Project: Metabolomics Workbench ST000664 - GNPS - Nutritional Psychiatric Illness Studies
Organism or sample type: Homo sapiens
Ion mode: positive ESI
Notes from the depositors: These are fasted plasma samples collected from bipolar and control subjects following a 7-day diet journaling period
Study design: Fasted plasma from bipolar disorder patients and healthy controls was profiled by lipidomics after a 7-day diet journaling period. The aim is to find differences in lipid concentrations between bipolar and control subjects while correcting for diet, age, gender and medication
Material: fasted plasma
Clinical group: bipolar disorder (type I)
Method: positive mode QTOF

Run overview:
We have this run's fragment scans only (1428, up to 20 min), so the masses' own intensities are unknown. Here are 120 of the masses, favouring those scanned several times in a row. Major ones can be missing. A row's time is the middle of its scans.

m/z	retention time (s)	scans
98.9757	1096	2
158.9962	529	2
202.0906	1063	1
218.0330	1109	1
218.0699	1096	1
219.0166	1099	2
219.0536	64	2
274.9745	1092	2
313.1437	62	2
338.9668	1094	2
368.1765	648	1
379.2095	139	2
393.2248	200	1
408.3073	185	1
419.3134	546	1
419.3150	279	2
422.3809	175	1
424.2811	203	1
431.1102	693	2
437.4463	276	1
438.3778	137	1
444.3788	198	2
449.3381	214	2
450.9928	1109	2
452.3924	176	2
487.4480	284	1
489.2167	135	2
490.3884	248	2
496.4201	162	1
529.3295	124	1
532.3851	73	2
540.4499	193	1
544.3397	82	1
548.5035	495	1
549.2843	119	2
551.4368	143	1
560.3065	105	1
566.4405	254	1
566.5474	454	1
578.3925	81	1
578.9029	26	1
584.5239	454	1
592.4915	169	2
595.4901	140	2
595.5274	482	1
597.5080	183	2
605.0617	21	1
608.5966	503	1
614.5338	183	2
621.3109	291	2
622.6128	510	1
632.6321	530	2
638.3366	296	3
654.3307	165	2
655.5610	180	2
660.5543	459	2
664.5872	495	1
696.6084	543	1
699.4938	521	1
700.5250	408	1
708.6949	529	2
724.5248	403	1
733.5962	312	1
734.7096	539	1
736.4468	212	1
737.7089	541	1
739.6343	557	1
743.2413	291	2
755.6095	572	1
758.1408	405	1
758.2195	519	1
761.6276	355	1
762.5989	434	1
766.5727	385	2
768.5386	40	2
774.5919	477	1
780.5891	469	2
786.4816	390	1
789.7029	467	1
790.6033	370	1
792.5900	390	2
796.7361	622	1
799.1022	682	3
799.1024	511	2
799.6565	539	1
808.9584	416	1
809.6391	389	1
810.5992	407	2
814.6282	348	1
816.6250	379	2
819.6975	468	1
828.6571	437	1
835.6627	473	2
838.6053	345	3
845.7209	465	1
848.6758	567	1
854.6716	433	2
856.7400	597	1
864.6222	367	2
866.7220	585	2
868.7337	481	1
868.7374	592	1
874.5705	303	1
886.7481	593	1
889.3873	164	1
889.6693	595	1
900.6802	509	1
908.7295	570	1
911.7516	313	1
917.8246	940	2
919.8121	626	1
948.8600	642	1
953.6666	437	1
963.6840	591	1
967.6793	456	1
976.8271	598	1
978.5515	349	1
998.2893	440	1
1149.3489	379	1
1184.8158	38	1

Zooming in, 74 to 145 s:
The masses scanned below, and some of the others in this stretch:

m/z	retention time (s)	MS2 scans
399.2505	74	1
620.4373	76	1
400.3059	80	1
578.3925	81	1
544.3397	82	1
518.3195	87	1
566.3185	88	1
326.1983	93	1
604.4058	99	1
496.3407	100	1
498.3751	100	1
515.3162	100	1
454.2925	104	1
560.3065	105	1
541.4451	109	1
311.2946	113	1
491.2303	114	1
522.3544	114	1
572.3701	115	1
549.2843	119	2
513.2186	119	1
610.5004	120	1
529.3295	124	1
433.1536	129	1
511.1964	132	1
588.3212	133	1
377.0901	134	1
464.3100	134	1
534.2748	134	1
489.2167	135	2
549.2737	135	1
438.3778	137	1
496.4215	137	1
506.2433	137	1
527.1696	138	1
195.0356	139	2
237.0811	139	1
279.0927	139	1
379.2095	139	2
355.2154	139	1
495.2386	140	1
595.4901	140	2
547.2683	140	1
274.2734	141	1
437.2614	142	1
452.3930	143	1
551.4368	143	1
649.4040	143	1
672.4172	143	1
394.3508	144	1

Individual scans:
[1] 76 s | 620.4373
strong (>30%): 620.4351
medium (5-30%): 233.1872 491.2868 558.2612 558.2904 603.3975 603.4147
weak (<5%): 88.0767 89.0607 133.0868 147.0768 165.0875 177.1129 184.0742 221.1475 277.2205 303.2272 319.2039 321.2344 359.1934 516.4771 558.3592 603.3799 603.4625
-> Mass differences fit NH3 to 603.4147. Fragments with one fitting formula: 133.0868 C6H13O3+, 89.0607 C4H9O2+, 88.0767 C4H10NO+. No confident formula. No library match.

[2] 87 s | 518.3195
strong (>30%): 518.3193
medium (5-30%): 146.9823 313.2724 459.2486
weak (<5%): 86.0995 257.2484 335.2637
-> A weak lead: LPC 16:0, C24H50NO7P, [M+Na]+. Estimated probability 0.63.
Assigned peaks:
- 146.9823: C2H5NaO4P+
- 313.2724: C19H37O3+
- 459.2486: C21H41NaO7P+ (C3H9N lost)
- 518.3193: C24H50NNaO7P+ (precursor)

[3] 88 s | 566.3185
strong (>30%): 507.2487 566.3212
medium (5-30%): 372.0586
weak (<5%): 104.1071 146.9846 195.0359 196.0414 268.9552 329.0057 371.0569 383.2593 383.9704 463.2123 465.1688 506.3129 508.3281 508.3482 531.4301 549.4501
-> Likely formula C28H50NO7P ([M+Na]+, ion C28H50NNaO7P+). Estimated probability 0.95. Class: Glycerophospholipids.
Assigned peaks:
- 104.1071: C5H14NO+
- 146.9846: C4H4O4P+
- 507.2487: C25H41NaO7P+ (C3H9N lost)
- 566.3212: C28H50NNaO7P+ (precursor)

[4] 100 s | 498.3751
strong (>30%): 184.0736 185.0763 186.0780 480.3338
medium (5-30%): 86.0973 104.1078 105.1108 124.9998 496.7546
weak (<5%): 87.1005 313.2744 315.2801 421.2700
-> Fragments with one fitting formula: 104.1078 C5H14NO+, 86.0973 C5H12N+. No confident formula. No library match.

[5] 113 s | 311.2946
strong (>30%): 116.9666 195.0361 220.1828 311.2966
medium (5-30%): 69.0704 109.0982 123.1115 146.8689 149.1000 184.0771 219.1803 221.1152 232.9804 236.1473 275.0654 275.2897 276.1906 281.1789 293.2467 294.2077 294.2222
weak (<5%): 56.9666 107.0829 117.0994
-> The ion is C20H39O2+. A better scan would help confirm this. Some main peaks are unassigned, so the spectrum may be mixed.

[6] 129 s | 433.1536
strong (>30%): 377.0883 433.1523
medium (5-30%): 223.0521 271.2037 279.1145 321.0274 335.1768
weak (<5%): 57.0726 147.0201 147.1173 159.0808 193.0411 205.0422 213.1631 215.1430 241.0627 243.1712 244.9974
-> Mass differences fit H3PO4 to 335.1768. Fragments with one fitting formula: 147.1173 C11H15+. No confident formula. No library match.

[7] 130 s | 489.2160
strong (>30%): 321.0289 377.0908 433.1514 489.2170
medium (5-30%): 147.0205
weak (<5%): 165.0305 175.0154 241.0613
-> Best ion formula, uncertain: C23H39O7P2+. This ion alone may not settle the call. Estimated probability 0.63.
Assigned peaks:
- 147.0205: C5H8O3P+
- 321.0289: C11H15O7P2+ (C12H24 lost)
- 377.0908: C15H23O7P2+ (C8H16 lost)
- 433.1514: C19H31O7P2+ (C4H8 lost)
- 489.2170: C23H39O7P2+ (precursor)

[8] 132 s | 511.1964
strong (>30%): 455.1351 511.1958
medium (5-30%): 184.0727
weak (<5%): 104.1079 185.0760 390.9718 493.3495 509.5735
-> Likely formula C23H38O7P2 ([M+Na]+, ion C23H38NaO7P2+). This ion alone may not settle the call. Estimated probability 0.73.
Assigned peaks:
- 455.1351: C19H30NaO7P2+ (C4H8 lost)
- 511.1958: C23H38NaO7P2+ (precursor)

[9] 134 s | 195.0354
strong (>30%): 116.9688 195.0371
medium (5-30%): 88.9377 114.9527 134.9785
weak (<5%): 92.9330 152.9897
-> Likely inorganic or metal-containing ion. Estimated probability 0.80.

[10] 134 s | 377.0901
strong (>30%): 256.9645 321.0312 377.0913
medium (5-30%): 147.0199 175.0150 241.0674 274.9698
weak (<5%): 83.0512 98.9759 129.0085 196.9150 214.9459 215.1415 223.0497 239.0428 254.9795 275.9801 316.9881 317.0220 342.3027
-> Reads as iron adduct ion (FeC17H23NO5+). Estimated probability 0.82.

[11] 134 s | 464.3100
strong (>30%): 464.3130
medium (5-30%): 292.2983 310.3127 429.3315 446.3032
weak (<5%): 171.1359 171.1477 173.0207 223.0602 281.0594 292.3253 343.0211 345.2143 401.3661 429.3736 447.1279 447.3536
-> Probably LPE O-18:2, C23H46NO6P, as [M+H]+. Estimated probability 0.82.
Assigned peaks:
- 173.0207: C3H10O6P+
- 292.2983: C20H38N+ (C3H9O6P lost)
- 310.3127: C20H40NO+ (C3H7O5P lost)
- 446.3032: C23H45NO5P+ (H2O lost)
- 464.3130: C23H47NO6P+ (precursor)

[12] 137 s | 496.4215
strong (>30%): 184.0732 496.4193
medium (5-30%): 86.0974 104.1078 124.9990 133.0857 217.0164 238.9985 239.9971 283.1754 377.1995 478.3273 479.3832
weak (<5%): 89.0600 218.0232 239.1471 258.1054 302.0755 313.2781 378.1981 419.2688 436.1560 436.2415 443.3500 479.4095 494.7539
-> Fragments with one fitting formula: 104.1078 C5H14NO+, 86.0974 C5H12N+. No confident formula. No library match.

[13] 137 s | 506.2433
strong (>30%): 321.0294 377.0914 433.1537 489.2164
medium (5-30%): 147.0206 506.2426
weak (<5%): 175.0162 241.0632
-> Appears at about the same time as scan 8, and together they fit one molecule, C23H38O7P2, as [M+Na]+ there and [M+NH4]+ here. The ion is then C23H42NO7P2+.
Assigned peaks:
- 147.0206: C5H8O3P+
- 321.0294: C11H15O7P2+ (C12H27N lost)
- 377.0914: C15H23O7P2+ (C8H19N lost)
- 433.1537: C19H31O7P2+ (C4H11N lost)
- 489.2164: C23H39O7P2+ (NH3 lost)
- 506.2426: C23H42NO7P2+ (precursor)
Structure candidates for C23H38O7P2 [M+NH4]+, most likely first:
- CC(C)(C)c1cc(C(C)(C)C)c(OP2OCC3(CO2)COP(=O)(O)OC3)c(C(C)(C)C)c1 (in silico): 0.18
- none of these: 0.82

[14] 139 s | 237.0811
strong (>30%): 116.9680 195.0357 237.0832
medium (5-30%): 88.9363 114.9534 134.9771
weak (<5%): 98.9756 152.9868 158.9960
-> Likely inorganic or metal-containing ion. Estimated probability 0.93.

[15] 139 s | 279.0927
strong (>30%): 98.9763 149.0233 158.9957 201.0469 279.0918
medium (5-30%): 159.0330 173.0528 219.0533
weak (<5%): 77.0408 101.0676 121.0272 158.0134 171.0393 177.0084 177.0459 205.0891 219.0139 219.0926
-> The ion is C18H16OP+. Some main peaks are unassigned, so the spectrum may be mixed.

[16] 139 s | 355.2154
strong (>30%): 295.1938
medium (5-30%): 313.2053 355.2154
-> Mass differences fit C2H2O to 313.2053, C2H4O2 to 295.1938. Candidate ion formulas, none certain: C17H31N4O2S+ 0.29. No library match.

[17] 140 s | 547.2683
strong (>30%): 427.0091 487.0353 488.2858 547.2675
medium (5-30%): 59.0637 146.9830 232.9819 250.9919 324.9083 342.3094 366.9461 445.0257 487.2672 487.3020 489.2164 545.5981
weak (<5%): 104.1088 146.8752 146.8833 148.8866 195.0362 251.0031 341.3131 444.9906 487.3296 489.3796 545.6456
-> Best ion formula, uncertain: C25H45N2O7P2+. This ion alone may not settle the call.

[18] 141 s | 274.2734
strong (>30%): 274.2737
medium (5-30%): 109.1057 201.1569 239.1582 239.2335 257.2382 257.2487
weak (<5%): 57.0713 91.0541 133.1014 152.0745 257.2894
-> Best ion formula, uncertain: C16H36NO2+.

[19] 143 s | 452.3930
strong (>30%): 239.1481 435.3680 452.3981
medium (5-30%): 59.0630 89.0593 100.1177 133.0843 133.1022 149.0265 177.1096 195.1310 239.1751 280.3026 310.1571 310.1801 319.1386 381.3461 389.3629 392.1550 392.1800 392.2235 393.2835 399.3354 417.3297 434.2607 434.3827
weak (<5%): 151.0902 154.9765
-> [M+NH4]+ of C24H50O6; a weak lead is CCCCCCCCCCCCCCOCCOCCOCCOCCOCCO or something close to it.

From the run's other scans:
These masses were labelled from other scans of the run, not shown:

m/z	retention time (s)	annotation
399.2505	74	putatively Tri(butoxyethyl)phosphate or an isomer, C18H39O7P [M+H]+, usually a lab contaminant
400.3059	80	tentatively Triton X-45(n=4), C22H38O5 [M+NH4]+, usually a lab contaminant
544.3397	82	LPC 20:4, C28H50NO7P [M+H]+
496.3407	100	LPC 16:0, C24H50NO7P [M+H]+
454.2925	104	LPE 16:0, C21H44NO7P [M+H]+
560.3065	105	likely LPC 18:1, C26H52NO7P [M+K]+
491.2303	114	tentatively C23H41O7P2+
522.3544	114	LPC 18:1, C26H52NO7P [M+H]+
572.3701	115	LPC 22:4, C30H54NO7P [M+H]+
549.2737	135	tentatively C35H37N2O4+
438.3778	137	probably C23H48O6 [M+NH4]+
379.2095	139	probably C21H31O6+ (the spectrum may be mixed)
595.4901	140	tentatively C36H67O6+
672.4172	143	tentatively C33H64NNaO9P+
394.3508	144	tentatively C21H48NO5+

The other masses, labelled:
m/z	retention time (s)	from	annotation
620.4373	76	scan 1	unknown
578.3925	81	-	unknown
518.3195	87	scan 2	tentatively LPC 16:0, C24H50NO7P [M+Na]+
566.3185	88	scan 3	probably C28H50NO7P [M+Na]+
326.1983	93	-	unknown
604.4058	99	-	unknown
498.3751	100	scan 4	unknown
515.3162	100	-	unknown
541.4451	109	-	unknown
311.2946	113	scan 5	probably C20H39O2+ (the spectrum may be mixed)
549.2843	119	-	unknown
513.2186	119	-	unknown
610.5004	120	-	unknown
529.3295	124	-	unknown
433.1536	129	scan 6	unknown
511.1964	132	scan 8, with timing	probably [M+Na]+ of the molecule that gives 506.2433 (C23H38O7P2)
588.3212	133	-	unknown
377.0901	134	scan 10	probably an iron adduct ion
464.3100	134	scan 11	likely LPE O-18:2, C23H46NO6P [M+H]+
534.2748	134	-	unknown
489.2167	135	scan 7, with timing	probably [M+H]+ of the molecule that gives 506.2433 (C23H38O7P2)
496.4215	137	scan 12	unknown
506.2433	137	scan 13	probably C23H38O7P2 [M+NH4]+
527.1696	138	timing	probably [M+K]+ of the molecule that gives 506.2433 (C23H38O7P2)
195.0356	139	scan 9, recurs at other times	probably an inorganic or metal-containing ion (perhaps background, or a peak's tail)
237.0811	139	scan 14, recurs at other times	probably an inorganic or metal-containing ion (perhaps background, or a peak's tail)
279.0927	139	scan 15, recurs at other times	probably C18H16OP+ (the spectrum may be mixed) (perhaps background, or a peak's tail)
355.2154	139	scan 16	unknown
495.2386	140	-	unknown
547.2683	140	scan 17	tentatively C25H45N2O7P2+
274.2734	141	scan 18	tentatively C16H36NO2+
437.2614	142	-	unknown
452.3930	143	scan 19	tentatively CCCCCCCCCCCCCCOCCOCCOCCOCCOCCO or an isomer, C24H50O6 [M+NH4]+, usually a lab contaminant
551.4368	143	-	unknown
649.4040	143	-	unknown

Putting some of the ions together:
- At 137 s, 4 masses probably come from one molecule, C23H38O7P2: 506.2433 [M+NH4]+, 489.2167 [M+H]+, 511.1964 [M+Na]+ and 527.1696 [M+K]+.